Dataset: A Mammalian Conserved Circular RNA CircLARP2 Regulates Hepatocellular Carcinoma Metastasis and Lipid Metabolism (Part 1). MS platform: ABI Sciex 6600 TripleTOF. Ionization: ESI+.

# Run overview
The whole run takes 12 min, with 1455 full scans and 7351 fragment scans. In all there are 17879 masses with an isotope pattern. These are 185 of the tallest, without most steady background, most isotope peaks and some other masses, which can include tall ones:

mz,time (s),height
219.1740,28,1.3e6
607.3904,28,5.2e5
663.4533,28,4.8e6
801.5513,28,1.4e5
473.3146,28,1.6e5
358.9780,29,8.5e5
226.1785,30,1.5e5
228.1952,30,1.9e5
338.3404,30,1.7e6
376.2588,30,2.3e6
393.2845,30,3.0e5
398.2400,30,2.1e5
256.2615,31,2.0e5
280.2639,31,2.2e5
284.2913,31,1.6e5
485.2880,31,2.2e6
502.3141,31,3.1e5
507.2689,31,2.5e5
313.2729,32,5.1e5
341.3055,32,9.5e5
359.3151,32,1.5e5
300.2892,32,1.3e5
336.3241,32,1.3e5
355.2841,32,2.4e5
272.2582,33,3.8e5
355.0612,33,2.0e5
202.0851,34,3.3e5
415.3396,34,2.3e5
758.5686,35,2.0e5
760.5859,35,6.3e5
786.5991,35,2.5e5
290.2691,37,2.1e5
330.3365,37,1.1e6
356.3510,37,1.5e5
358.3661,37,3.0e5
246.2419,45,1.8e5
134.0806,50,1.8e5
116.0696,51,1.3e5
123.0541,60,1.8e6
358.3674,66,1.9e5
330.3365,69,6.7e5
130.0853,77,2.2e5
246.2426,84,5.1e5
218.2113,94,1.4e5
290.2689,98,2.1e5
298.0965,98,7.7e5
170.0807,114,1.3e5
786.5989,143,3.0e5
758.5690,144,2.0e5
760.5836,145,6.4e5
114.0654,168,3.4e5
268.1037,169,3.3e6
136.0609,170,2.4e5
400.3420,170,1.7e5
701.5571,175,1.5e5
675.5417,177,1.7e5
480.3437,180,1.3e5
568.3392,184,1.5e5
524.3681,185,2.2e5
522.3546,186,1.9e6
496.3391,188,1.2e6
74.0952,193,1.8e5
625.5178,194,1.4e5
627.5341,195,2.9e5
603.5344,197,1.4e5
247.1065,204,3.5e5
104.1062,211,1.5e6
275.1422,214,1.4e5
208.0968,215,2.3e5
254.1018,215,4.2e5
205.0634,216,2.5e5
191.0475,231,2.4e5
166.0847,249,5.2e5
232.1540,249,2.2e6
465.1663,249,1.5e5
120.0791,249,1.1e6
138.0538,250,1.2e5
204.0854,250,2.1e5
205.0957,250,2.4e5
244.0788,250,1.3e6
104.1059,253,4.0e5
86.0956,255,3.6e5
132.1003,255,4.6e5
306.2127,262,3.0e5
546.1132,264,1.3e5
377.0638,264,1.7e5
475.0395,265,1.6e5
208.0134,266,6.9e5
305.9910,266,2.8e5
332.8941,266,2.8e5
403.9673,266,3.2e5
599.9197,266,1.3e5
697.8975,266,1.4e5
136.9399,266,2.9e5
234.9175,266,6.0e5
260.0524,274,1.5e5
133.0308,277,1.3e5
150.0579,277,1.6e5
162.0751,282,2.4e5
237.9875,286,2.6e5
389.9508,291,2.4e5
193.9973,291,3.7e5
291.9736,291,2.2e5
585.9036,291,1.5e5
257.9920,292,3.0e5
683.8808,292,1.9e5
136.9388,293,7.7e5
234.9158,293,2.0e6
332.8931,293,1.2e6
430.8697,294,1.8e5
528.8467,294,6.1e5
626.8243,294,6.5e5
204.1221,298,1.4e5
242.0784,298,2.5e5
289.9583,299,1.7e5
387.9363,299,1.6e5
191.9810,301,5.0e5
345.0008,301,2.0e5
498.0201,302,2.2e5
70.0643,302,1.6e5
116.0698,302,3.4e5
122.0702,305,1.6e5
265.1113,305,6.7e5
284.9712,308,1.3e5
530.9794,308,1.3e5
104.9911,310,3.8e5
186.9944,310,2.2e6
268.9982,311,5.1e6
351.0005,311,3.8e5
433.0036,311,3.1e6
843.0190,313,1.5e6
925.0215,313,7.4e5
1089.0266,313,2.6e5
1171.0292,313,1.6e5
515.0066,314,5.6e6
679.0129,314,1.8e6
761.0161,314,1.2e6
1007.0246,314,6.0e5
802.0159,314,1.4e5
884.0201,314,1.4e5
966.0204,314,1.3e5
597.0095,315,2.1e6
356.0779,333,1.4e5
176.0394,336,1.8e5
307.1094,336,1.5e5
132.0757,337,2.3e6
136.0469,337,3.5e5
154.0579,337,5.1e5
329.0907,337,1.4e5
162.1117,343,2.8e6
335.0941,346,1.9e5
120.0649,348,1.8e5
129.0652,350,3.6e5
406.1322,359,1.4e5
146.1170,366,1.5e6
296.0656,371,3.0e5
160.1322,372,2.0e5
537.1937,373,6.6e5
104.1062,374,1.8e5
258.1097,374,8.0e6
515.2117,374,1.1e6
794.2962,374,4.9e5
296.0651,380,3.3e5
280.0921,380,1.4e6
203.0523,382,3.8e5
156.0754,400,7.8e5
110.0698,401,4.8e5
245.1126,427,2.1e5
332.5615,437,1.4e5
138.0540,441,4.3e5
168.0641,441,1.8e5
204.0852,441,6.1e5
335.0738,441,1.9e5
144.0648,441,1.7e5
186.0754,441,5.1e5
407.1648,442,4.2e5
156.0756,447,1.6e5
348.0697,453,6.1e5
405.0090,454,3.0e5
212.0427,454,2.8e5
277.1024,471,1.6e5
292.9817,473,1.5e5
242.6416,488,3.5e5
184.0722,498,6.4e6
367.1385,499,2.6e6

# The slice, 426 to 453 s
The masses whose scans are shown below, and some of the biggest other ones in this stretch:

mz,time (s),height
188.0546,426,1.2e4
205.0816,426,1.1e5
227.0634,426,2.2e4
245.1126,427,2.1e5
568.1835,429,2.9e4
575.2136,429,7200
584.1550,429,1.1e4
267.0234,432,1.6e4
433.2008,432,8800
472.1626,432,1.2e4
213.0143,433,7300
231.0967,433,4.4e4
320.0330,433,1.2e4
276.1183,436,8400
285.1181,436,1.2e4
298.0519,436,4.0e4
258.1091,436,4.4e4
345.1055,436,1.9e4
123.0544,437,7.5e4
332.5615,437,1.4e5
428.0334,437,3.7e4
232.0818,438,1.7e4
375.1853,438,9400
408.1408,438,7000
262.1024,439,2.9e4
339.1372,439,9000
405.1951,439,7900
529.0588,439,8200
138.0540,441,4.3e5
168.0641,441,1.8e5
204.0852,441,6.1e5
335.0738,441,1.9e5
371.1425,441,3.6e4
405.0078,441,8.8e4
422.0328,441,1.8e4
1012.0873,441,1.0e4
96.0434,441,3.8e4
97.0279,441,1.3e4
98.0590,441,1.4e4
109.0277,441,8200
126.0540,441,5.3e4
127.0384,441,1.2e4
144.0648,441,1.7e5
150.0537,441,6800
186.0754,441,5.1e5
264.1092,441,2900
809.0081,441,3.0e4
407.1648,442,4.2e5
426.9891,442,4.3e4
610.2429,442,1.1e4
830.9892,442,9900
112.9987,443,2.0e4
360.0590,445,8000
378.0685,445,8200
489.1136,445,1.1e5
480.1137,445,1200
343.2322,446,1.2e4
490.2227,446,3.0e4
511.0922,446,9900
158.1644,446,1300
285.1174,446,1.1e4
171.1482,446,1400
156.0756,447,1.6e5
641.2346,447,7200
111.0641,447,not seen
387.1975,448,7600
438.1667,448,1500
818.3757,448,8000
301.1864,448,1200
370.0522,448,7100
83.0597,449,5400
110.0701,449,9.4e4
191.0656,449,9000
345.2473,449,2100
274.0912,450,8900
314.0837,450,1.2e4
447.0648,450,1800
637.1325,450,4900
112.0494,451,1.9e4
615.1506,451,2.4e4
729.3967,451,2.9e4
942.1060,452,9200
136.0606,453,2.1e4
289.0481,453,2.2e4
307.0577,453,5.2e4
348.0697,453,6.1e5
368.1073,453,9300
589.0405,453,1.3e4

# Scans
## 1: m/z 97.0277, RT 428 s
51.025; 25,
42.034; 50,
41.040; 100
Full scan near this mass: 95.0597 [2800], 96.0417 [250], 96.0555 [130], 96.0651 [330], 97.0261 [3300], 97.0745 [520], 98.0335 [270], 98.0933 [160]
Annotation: Tentative composition C5H5O2+. A better scan would help confirm this. (p = 0.90).
Candidates for C5H4O2 [M+H]+, with the chance of each:
  0.26 Furfural, O=Cc1ccco1
  0.06 2-Pyrone, O=c1cccco1
  0.03 4-Pyrone, O=c1ccocc1
  0.65 other
Annotated peaks:
  41.040 C3H5+ (loss of C2O2)

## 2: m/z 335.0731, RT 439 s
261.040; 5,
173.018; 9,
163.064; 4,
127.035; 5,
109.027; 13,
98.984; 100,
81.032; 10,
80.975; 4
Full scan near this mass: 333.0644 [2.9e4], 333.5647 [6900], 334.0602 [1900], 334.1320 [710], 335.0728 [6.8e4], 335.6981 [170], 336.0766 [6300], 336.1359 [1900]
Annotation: Ion C9H20O11P+, likely [M+H]+ of C9H19O11P; structure open. (p = 1.00). Likely class: Glycerophospholipids.
Candidates for C9H19O11P [M+H]+, with the chance of each:
  0.39 Glycerylphosphoinositol, O=P(O)(OCC(O)CO)OC1C(O)C(O)C(O)C(O)C1O
  0.04 O=P(O)(OCC(O)CO)OC1OC(CO)C(O)C(O)C1O
  0.03 O=P(O)(OC(CO)CO)OC1C(O)C(O)C(O)C(O)C1O (in silico)
  0.54 other
Annotated peaks:
  109.027 C6H5O2+
  98.984 H4O4P+
  80.975 H2O3P+

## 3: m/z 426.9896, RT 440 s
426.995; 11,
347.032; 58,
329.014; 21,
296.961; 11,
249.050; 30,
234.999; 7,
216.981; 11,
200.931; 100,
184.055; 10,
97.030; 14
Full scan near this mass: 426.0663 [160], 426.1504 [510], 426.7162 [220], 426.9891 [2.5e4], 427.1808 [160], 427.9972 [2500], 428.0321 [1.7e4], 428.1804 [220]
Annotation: Tentative: Uridine 5'-diphosphate (C9H14N2O12P2, [M+Na]+), O=c1ccn(C2OC(COP(=O)(O)OP(=O)(O)O)C(O)C2O)c(=O)[nH]1, or a close isomer.
Annotated peaks:
  426.995 C9H14N2NaO12P2+ precursor
  329.014 C9H11N2NaO8P+ (loss of H3PO4)
  97.030 C5H5O2+

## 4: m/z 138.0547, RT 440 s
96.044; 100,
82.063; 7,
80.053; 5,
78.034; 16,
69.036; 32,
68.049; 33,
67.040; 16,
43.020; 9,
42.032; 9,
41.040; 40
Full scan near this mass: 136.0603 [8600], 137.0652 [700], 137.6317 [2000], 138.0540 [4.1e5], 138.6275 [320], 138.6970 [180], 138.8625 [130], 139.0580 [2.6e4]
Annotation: Composition C7H8NO2+; not identified further. (p = 1.00).
Annotated peaks:
  96.044 C5H6NO+ (loss of C2H2O)
  78.034 C5H4N+ (loss of C2H4O2)
  68.049 C4H6N+ (loss of C3H2O2)
  42.032 C2H4N+ (loss of C5H4O2)
  41.040 C3H5+ (loss of C4H3NO2)

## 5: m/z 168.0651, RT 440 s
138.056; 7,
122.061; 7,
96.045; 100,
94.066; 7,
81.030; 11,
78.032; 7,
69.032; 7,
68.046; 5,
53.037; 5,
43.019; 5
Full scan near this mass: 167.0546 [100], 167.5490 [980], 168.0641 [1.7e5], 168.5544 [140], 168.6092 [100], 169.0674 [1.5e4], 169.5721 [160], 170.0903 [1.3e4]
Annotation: Composition C8H10NO3+; not identified further. (p = 0.99).
Annotated peaks:
  122.061 C7H8NO+ (loss of CH2O2)
  96.045 C5H6NO+ (loss of C3H4O2)
  94.066 C6H8N+ (loss of C2H2O3)
  69.032 C4H5O+ (loss of C4H5NO2)
  53.037 C4H5+

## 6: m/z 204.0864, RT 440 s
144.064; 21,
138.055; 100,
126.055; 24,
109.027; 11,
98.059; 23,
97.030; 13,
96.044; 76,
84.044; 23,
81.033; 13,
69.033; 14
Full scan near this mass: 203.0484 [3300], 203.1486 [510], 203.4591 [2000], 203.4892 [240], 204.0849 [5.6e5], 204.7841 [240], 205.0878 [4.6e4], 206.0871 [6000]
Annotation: Composition C8H14NO5+; not identified further. (p = 1.00). Likely class: Organooxygen compounds.
Annotated peaks:
  144.064 C6H10NO3+ (loss of C2H4O2)
  138.055 C7H8NO2+
  126.055 C6H8NO2+ (loss of C2H6O3)
  109.027 C6H5O2+
  98.059 C5H8NO+
  97.030 C5H5O2+
  96.044 C5H6NO+
  84.044 C4H6NO+
  81.033 C5H5O+
  69.033 C4H5O+

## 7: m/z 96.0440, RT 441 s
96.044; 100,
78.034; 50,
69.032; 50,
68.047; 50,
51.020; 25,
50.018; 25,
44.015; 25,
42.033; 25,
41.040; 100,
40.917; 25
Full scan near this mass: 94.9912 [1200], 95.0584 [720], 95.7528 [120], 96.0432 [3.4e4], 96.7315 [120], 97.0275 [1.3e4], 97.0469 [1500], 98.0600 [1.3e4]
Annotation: Appears at about the same time as scan 4, whose fragments include this mass, so it may be a piece formed before the scan. Going by this scan only: Ion C5H6NO+, likely [M+H]+ of C5H5NO; structure open. (p = 0.92).
Annotated peaks:
  96.044 C5H6NO+ precursor
  78.034 C5H4N+ (loss of H2O)
  69.032 C4H5O+ (loss of HCN)
  42.033 C2H4N+ (loss of C3H2O)
  41.040 C3H5+ (loss of C2HNO)

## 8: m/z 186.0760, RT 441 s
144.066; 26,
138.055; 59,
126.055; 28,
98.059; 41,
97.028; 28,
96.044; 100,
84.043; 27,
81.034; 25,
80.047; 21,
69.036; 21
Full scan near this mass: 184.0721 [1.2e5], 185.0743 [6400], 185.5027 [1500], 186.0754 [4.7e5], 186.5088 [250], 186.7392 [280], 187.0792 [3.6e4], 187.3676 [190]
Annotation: Elutes with scan 6, and the two masses fit one molecule, C8H13NO5, as [M+H]+ there and [M+H-H2O]+ here. That would make the ion C8H12NO4+.
Annotated peaks:
  144.066 C6H10NO3+ (loss of C2H2O)
  138.055 C7H8NO2+ (loss of CH4O2)
  126.055 C6H8NO2+ (loss of C2H4O2)
  98.059 C5H8NO+ (loss of C3H4O3)
  97.028 C5H5O2+ (loss of C3H7NO2)
  96.044 C5H6NO+ (loss of C3H6O3)
  84.043 C4H6NO+
  81.034 C5H5O+

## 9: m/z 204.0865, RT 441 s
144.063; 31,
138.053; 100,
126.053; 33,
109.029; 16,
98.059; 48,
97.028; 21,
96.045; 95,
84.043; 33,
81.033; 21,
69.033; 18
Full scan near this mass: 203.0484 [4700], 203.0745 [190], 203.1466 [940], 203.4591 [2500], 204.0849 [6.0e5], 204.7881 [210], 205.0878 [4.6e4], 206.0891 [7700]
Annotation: Composition C8H14NO5+; not identified further. (p = 1.00).
Annotated peaks:
  126.053 C6H8NO2+ (loss of C2H6O3)
  109.029 C6H5O2+
  98.059 C5H8NO+
  97.028 C5H5O2+
  96.045 C5H6NO+
  84.043 C4H6NO+
  81.033 C5H5O+
  69.033 C4H5O+

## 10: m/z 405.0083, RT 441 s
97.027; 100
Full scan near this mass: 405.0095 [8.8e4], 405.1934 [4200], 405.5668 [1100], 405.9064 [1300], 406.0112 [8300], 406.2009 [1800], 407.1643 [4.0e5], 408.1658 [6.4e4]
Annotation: Comes out with scan 3, and together they fit one molecule, C9H14N2O12P2, as [M+Na]+ there and [M+H]+ here. [M+H]+ of C9H14N2O12P2: Uridine 5'-diphosphate, O=c1ccn(C2OC(COP(=O)(O)OP(=O)(O)O)C(O)C2O)c(=O)[nH]1, or an isomer much like it. (p = 0.96). Likely class: Pyrimidine nucleotides.
Annotated peaks:
  97.027 C5H5O2+

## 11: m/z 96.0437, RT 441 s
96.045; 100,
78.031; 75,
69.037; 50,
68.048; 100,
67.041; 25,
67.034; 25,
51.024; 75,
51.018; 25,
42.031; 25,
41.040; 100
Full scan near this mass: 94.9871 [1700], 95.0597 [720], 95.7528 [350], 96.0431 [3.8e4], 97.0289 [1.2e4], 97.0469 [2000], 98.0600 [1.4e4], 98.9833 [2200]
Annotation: Appears at about the same time as scan 4, whose fragments include this mass, so it may be a piece broken off in the ion source. Without that clue: Ion C5H6NO+, likely [M+H]+ of C5H5NO; structure open. (p = 0.98).
Annotated peaks:
  96.045 C5H6NO+ precursor
  68.048 C4H6N+ (loss of CO)
  51.024 C4H3+ (loss of CH3NO)
  41.040 C3H5+ (loss of C2HNO)

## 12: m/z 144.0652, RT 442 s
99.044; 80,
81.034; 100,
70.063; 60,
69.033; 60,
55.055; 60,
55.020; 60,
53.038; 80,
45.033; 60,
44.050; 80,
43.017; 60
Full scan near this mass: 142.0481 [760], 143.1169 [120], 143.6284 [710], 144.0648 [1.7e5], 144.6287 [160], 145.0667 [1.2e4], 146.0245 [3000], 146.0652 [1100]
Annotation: Comes out with scan 6, whose fragments include this mass, so it may be a piece broken off in the ion source. Without that clue: Composition C6H10NO3+; not identified further. (p = 0.99).
Annotated peaks:
  99.044 C5H7O2+ (loss of CH3NO)
  81.034 C5H5O+ (loss of CH5NO2)
  69.033 C4H5O+ (loss of C2H5NO2)
  55.055 C4H7+ (loss of C2H3NO3)
  53.038 C4H5+ (loss of C2H5NO3)
  45.033 C2H5O+ (loss of C4H5NO2)
  44.050 C2H6N+
  43.017 C2H3O+

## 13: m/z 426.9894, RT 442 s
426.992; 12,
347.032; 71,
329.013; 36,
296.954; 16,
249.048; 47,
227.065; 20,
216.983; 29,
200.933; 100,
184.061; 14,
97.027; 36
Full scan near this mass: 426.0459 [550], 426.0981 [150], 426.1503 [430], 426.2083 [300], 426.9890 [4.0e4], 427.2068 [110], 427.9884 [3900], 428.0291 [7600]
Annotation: Elutes with scan 10, and the two masses fit one molecule, C9H14N2O12P2, as [M+H]+ there and [M+Na]+ here. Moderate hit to Uridine 5'-diphosphate, O=c1ccn(C2OC(COP(=O)(O)OP(=O)(O)O)C(O)C2O)c(=O)[nH]1; C9H14N2O12P2 as [M+Na]+. The formula is firmer than the structure.
Annotated peaks:
  426.992 C9H14N2NaO12P2+ precursor
  329.013 C9H11N2NaO8P+ (loss of H3PO4)
  200.933 C2H3O7P2+
  184.061 C8H10NO4+

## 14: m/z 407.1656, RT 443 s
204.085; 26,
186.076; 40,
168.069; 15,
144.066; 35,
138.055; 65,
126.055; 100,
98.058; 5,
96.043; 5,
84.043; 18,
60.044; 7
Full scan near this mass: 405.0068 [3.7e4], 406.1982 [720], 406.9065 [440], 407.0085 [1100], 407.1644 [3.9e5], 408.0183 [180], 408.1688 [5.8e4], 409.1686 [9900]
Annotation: Elutes with scan 6, and together they fit one molecule, C8H13NO5, as [M+H]+ there and [2M+H]+ here. The ion is then C16H27N2O10+.
Annotated peaks:
  204.085 C8H14NO5+
  186.076 C8H12NO4+
  144.066 C6H10NO3+
  138.055 C7H8NO2+
  126.055 C6H8NO2+
  84.043 C4H6NO+
  60.044 C2H6NO+

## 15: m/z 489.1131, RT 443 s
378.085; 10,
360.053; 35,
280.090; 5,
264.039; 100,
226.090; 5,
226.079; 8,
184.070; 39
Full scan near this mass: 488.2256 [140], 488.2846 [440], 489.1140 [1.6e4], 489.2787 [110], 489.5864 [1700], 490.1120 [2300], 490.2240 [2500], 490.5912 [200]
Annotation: Citicoline, C14H27N4O11P2, [M]+, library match (level 2). SMILES C1(n2ccc(N)nc2=O)OC(COP(=O)(O)OP(=O)(O)OCC[N+](C)(C)C)C(O)C1O.
Annotated peaks:
  184.070 C7H10N3O3+

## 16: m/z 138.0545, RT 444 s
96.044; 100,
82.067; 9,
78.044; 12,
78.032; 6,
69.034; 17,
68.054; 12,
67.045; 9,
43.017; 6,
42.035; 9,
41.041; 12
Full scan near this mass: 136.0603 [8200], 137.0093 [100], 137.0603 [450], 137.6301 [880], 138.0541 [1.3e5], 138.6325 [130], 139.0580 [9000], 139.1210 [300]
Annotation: Appears at about the same time as scan 6, whose fragments include this mass, so it may be a piece formed before the scan. From this scan alone: Composition C7H8NO2+; not identified further. (p = 1.00).
Annotated peaks:
  96.044 C5H6NO+ (loss of C2H2O)
  69.034 C4H5O+ (loss of C3H3NO)
  43.017 C2H3O+ (loss of C5H5NO)
  42.035 C2H4N+ (loss of C5H4O2)

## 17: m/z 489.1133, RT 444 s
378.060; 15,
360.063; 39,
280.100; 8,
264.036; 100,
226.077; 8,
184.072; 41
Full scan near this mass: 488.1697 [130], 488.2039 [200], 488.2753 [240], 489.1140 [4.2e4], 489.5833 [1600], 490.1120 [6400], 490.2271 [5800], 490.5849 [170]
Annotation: [M+H]+ of Citicoline (C14H26N4O11P2); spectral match. C[N+](C)(C)CCOP(=O)([O-])OP(=O)(O)OCC1OC(n2ccc(N)nc2=O)C(O)C1O

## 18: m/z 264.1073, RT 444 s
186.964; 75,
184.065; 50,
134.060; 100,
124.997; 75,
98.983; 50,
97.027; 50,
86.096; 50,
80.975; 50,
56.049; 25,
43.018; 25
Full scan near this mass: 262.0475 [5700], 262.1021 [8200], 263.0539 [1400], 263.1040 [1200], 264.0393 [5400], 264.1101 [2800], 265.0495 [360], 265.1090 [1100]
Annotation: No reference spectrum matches. Formula: undetermined. Fragments with one fitting formula: 86.096 C5H12N+, 56.049 C3H6N+, 43.018 C2H3O+. Commonly read as 86.096 (leucine or isoleucine immonium), though other structures fit. The spectrum may be mixed.

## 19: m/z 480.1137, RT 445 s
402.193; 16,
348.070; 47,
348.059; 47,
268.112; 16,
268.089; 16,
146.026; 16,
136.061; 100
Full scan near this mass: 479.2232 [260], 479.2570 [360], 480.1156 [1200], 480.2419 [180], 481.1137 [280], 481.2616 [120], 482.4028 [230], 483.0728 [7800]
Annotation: Ion C15H23N5O11P+, likely [M+H]+ of C15H22N5O11P; structure open. (p = 0.91). Likely class: Purine nucleotides.
Candidates for C15H22N5O11P [M+H]+, with the chance of each:
  0.11 Nc1ncnc2c1ncn2C1OC(CO)C(OP(=O)(O)OC2(O)CC(O)C(CO)O2)C1O (in silico)
  0.06 Nc1ncnc2c1ncn2C1OC(COP(=O)(O)OC2(O)CC(O)C(CO)O2)C(O)C1O
  0.05 Nc1ncnc2c1ncn2C1OC(CO)C(OP(=O)(O)OC2OC(CO)C(O)C2O)C1O (in silico)
  0.78 other
Annotated peaks:
  348.070 C10H15N5O7P+
  268.112 C8H18N3O7+
  268.089 C6H14N5O7+

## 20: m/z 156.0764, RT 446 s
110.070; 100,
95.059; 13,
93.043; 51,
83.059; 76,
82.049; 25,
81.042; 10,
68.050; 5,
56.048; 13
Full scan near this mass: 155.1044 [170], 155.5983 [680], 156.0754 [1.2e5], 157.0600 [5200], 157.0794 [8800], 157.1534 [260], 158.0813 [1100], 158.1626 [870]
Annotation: Putatively histidine (C6H9N3O2, [M+H]+): NC(Cc1cnc[nH]1)C(=O)O.
Annotated peaks:
  110.070 C5H8N3+ histidine immonium
  95.059 C5H7N2+ (loss of CH3NO2)
  93.043 C5H5N2+ (loss of CH5NO2)
  83.059 C4H7N2+ from *Cc1cnc[nH]1
  68.050 C4H6N+ (loss of C2H4N2O2)

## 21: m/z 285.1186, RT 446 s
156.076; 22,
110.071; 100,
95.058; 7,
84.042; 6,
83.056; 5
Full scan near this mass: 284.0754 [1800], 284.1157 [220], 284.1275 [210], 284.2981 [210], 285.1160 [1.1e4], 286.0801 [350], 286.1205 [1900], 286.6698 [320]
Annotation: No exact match. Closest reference: N-Acetylhistidine, CC(=O)NC(Cc1cnc[nH]1)C(=O)O ([M+H]+ 198.0873), shifted by +87.0320 (+C3H5NO2). That gives C11H16N4O5 ([M+H]+). The link is tentative.
Annotated peaks:
  156.076 C6H10N3O2+
  110.071 C5H8N3+

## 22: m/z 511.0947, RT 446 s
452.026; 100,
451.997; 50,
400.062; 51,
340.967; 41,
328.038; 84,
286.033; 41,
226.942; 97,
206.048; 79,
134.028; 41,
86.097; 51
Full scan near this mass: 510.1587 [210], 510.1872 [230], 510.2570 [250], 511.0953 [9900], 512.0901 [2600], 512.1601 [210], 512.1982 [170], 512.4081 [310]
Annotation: Elutes with scan 17, and the two masses fit one molecule, C14H26N4O11P2, as [M+H]+ there and [M+Na]+ here. The ion is then C14H26N4NaO11P2+.
Annotated peaks:
  86.097 C5H12N+

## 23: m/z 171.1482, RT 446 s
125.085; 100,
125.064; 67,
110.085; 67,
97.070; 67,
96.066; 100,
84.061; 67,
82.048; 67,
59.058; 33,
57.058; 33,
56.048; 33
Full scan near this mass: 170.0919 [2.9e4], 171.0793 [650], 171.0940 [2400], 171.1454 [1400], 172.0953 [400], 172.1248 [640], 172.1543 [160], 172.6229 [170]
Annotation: Tentative composition C9H19N2O+. This ion alone may not settle the call. Much of the strong signal is not assigned to this ion. The spectrum may be mixed.

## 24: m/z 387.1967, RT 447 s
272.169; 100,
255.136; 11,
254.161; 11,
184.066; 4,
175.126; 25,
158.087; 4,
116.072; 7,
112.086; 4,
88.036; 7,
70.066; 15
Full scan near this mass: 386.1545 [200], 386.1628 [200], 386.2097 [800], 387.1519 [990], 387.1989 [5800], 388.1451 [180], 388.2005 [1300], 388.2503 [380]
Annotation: [M+H]+ of C15H26N6O6; a weak lead is aspartylprolylarginine, NC(N)=NCCCC(NC(=O)C1CCCN1C(=O)C(N)CC(=O)O)C(=O)O or something close to it. (p = 0.51).
Annotated peaks:
  272.169 C11H22N5O3+
  255.136 C13H15N6+
  116.072 C5H10NO2+
  112.086 C5H10N3+
  70.066 C4H8N+

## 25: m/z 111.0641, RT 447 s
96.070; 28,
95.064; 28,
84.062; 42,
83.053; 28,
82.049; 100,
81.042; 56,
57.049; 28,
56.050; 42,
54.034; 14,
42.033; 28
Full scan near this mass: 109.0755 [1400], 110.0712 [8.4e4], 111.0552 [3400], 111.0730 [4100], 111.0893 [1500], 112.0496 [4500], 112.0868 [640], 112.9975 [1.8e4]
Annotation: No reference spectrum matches. Formula: undetermined. Fragments with one fitting formula: 42.033 C2H4N+.

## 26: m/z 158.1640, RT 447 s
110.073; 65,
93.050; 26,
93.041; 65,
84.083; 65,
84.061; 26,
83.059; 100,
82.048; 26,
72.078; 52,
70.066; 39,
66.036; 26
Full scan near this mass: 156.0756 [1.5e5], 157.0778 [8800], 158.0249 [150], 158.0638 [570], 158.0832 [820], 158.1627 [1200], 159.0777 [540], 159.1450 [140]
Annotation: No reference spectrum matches. Formula: undetermined. Fragments with one fitting formula: 70.066 C4H8N+. Commonly read as 70.066 (proline immonium), though other structures fit. The spectrum may be mixed.

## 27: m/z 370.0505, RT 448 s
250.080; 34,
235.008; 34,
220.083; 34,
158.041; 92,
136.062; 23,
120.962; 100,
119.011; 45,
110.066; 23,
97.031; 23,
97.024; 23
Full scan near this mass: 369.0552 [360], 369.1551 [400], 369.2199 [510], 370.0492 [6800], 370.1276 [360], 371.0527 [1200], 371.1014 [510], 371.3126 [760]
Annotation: [M+Na]+ of C10H14N5O7P; best candidate, uncertain: adenosine 5'-monophosphate, Nc1ncnc2c1ncn2C1OC(COP(=O)(O)O)C(O)C1O.

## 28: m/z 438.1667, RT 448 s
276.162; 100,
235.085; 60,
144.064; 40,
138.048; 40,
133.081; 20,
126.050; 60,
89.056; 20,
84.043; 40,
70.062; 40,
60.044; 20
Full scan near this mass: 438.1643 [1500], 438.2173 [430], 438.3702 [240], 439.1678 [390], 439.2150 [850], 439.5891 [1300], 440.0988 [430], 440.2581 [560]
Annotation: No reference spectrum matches. Formula: undetermined. Neutral losses: C8H13NO5 to 235.085. Fragments with one fitting formula: 60.044 C2H6NO+.

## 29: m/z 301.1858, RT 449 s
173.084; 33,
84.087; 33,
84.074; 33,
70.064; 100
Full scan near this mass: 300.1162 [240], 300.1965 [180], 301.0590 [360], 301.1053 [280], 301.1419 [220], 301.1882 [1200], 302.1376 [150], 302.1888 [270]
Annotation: Ion C13H25N4O4+, likely [M+H]+ of C13H24N4O4; structure open. A better scan would help confirm this. (p = 0.84).
Candidates for C13H24N4O4 [M+H]+, with the chance of each:
  0.38 Lys-Pro-Gly, NCCCCC(N)C(=O)N1CCCC1C(=O)NCC(=O)O
  0.12 glycylprolyllysine, NCCCCC(NC(=O)C1CCCN1C(=O)CN)C(=O)O
  0.04 Pro-Lys-Gly, NCCCCC(NC(=O)C1CCCN1)C(=O)NCC(=O)O
  0.46 other
Annotated peaks:
  70.064 C4H8N+

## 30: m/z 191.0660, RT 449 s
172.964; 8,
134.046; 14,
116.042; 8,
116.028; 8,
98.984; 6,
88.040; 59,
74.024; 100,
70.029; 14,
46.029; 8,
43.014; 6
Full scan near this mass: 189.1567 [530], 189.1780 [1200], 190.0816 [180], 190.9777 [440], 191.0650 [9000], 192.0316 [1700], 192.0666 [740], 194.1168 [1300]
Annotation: Ion C6H11N2O5+, likely [M+H]+ of C6H10N2O5; structure open. (p = 0.97). Likely class: Carboxylic acids and derivatives.
Candidates for C6H10N2O5 [M+H]+, with the chance of each:
  0.23 Glycyl-dl-aspartic acid, NCC(=O)NC(CC(=O)O)C(=O)O
  0.10 2-amino-4-(2-aminoacetyl)oxy-4-oxobutanoic acid, NCC(=O)OC(=O)CC(N)C(=O)O
  0.67 other
Annotated peaks:
  134.046 C4H8NO4+ (loss of C2H3NO)
  88.040 C3H6NO2+
  74.024 C2H4NO2+
  70.029 C3H4NO+
  46.029 CH4NO+

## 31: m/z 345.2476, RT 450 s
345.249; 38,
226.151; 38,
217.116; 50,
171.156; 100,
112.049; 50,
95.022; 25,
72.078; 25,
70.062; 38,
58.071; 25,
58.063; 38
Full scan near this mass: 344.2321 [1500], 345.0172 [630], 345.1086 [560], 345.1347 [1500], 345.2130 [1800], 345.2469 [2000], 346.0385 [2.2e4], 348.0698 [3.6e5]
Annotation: Tentative composition C16H33N4O4+. This spectrum alone may not be enough to confirm it. Much of the strong signal is not assigned to this ion. The spectrum may be mixed.

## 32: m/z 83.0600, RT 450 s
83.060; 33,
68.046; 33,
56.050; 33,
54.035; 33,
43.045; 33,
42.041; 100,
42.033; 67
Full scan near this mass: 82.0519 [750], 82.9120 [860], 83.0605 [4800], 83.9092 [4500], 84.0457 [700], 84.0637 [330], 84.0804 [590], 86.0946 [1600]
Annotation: Composition C4H7N2+; not identified further. A better scan would help confirm this. Much of the strong signal is not assigned to this ion.

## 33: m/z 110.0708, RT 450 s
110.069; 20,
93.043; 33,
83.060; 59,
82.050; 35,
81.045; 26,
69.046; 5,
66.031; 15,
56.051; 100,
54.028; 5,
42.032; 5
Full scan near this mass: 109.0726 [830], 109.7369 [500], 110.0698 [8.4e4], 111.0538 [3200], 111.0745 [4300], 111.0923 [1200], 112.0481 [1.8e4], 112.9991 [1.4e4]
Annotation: Appears at about the same time as scan 20, whose fragments include this mass, so it may be a piece formed before the scan. Without that clue: Composition C5H8N3+; not identified further. May be an in-source fragment. (p = 1.00).
Annotated peaks:
  93.043 C5H5N2+ (loss of NH3)
  83.060 C4H7N2+ (loss of HCN)
  81.045 C4H5N2+ (loss of CH3N)
  69.046 C3H5N2+ (loss of C2H3N)
  56.051 C3H6N+ (loss of C2H2N2)
  42.032 C2H4N+ (loss of C3H4N2)

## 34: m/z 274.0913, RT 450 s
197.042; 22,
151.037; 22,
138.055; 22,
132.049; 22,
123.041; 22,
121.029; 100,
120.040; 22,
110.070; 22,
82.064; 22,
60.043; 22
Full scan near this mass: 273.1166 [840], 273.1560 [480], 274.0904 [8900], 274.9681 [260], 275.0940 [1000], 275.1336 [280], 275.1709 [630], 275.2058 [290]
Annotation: Tentative composition C11H16NO7+. Much of the strong signal is not assigned to this ion.

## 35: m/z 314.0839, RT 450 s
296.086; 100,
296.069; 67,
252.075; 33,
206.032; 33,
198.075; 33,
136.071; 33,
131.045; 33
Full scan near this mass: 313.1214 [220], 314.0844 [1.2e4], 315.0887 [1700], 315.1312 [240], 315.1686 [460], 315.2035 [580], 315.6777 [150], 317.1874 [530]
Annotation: Composition C11H17NNaO8+; not identified further. This ion alone may not settle the call. Much of the strong signal is not assigned to this ion.

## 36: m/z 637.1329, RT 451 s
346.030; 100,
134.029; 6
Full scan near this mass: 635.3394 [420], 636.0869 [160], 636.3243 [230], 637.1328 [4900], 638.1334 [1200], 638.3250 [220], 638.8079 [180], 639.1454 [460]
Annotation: [M+Na]+ of C20H31N4O16P; best candidate, uncertain: CMP-N-acetyl-beta-neuraminate, CC(=O)NC1C(O)CC(OP(=O)(O)OCC2OC(n3ccc(N)nc3=O)C(O)C2O)(C(=O)O)OC1C(O)C(O)CO. This ion alone may not settle the call. (p = 0.59)

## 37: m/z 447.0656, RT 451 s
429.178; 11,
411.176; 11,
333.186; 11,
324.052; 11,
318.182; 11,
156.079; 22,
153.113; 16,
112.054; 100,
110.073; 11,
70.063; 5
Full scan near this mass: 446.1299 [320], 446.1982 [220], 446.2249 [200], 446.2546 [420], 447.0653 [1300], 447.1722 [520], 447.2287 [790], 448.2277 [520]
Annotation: Tentative composition C11H21N4O11P2+. Much of the strong signal is not assigned to this ion. The spectrum may be mixed.

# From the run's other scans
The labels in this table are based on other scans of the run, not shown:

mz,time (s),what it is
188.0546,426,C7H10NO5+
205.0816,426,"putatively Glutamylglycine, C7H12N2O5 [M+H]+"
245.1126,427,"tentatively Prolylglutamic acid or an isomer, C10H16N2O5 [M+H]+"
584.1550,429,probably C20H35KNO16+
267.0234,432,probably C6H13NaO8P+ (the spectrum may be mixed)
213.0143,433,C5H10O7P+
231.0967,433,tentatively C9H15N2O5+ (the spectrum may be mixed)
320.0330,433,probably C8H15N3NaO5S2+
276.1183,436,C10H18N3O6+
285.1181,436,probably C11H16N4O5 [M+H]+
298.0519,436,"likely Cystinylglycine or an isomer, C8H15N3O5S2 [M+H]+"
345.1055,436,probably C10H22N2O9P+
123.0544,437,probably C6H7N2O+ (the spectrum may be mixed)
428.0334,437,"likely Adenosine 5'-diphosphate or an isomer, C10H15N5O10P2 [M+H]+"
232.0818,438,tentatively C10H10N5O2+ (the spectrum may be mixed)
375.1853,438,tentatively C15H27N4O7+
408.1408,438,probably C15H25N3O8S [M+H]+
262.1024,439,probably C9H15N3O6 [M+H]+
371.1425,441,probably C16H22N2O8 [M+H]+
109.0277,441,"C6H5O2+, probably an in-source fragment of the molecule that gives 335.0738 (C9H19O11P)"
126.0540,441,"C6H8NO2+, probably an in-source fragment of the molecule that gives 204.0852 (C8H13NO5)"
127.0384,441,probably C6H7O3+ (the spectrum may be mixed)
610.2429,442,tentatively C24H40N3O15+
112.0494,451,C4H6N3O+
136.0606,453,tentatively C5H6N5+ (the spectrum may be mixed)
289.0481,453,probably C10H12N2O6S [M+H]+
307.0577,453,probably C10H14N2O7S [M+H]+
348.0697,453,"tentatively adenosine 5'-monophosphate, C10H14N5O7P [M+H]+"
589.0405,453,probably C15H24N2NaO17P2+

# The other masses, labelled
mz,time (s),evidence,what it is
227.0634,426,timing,probably [M+Na]+ of the molecule that gives 205.0816 (putatively Glutamylglycine)
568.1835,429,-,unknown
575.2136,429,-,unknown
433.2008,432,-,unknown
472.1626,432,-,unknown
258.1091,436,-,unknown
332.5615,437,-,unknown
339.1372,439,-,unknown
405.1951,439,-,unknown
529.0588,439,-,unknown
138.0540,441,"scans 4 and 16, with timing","C7H8NO2+, probably an in-source fragment of the molecule that gives 204.0852 (C8H13NO5)"
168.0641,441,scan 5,C8H10NO3+
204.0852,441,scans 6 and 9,"C8H14NO5+, which with 186.0754, 407.1648, 96.0434, 98.0590, 126.0540, 138.0540 and 144.0648 fits [M+H]+ of C8H13NO5"
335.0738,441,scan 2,probably C9H19O11P [M+H]+
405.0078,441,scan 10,"Uridine 5'-diphosphate or an isomer, C9H14N2O12P2 [M+H]+"
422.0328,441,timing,probably [M+NH4]+ of the molecule that gives 405.0078 (Uridine 5'-diphosphate or an isomer)
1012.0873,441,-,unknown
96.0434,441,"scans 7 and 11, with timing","C5H6NO+, probably an in-source fragment of the molecule that gives 204.0852 (C8H13NO5)"
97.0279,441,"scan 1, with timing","C5H5O2+, probably an in-source fragment of the molecule that gives 405.0078 (Uridine 5'-diphosphate or an isomer)"
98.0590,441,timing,probably an in-source fragment of the molecule that gives 204.0852 (C8H13NO5)
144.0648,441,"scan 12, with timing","C6H10NO3+, probably an in-source fragment of the molecule that gives 204.0852 (C8H13NO5)"
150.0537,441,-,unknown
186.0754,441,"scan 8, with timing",probably [M+H-H2O]+ of the molecule that gives 204.0852 (C8H13NO5)
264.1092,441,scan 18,unknown
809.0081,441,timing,probably [2M+H]+ of the molecule that gives 405.0078 (Uridine 5'-diphosphate or an isomer)
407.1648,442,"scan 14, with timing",probably [2M+H]+ of the molecule that gives 204.0852 (C8H13NO5)
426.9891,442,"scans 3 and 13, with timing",probably [M+Na]+ of the molecule that gives 405.0078 (Uridine 5'-diphosphate or an isomer)
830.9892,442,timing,probably [2M+Na]+ of the molecule that gives 405.0078 (Uridine 5'-diphosphate or an isomer)
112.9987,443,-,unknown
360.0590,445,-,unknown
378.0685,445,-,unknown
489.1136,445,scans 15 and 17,"putatively Citicoline, C14H27N4O11P2 [M]+"
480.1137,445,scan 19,probably C15H22N5O11P [M+H]+
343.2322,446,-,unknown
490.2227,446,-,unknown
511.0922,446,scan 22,tentatively C14H26N4NaO11P2+
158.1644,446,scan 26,unknown
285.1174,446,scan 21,probably C11H16N4O5 [M+H]+
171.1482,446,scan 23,tentatively C9H19N2O+ (the spectrum may be mixed)
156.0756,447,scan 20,"putatively histidine, C6H9N3O2 [M+H]+"
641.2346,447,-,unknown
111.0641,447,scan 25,unknown
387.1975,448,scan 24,"tentatively aspartylprolylarginine or an isomer, C15H26N6O6 [M+H]+"
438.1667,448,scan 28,unknown
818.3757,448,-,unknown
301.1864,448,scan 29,probably C13H24N4O4 [M+H]+
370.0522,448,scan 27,"tentatively adenosine 5'-monophosphate, C10H14N5O7P [M+Na]+"
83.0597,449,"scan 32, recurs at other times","probably C4H7N2+ (the spectrum may be mixed) (perhaps background, or a peak's tail)"
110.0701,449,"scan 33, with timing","C5H8N3+, probably an in-source fragment of the molecule that gives 156.0756 (putatively histidine)"
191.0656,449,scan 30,probably C6H10N2O5 [M+H]+
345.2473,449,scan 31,tentatively C16H33N4O4+ (the spectrum may be mixed)
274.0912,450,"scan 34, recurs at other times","tentatively C11H16NO7+ (the spectrum may be mixed) (perhaps background, or a peak's tail)"
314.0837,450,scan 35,probably C11H17NNaO8+ (the spectrum may be mixed)
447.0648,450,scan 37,tentatively C11H21N4O11P2+ (the spectrum may be mixed)
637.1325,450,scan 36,"tentatively CMP-N-acetyl-beta-neuraminate, C20H31N4O16P [M+Na]+"
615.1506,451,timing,probably [M+H]+ of the molecule that gives 637.1325 (tentatively CMP-N-acetyl-beta-neuraminate)
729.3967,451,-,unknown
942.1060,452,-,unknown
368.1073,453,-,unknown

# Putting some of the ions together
- At 426 s, 2 masses probably come from one molecule, putatively Glutamylglycine (C7H12N2O5): 205.0816 [M+H]+ and 227.0634 [M+Na]+.
- At 441 s, 6 masses probably come from one molecule, Uridine 5'-diphosphate or an isomer (C9H14N2O12P2): 405.0078 [M+H]+, 426.9891 [M+Na]+, 422.0328 [M+NH4]+, 809.0081 [2M+H]+, 830.9892 [2M+Na]+ and 97.0279 fragment.
- At 441 s, 2 masses probably come from one molecule, C9H19O11P: 335.0738 [M+H]+ and 109.0277 fragment.
- At 441 s, 8 masses probably come from one molecule, C8H13NO5: 204.0852 [M+H]+, 186.0754 [M+H-H2O]+, 407.1648 [2M+H]+, 96.0434 fragment, 98.0590 fragment, 126.0540 fragment, 138.0540 fragment and 144.0648 fragment.
- At 447 s, 2 masses probably come from one molecule, putatively histidine (C6H9N3O2): 156.0756 [M+H]+ and 110.0701 fragment.
- At 450 s, 2 masses probably come from one molecule, tentatively CMP-N-acetyl-beta-neuraminate (C20H31N4O16P): 637.1325 [M+Na]+ and 615.1506 [M+H]+.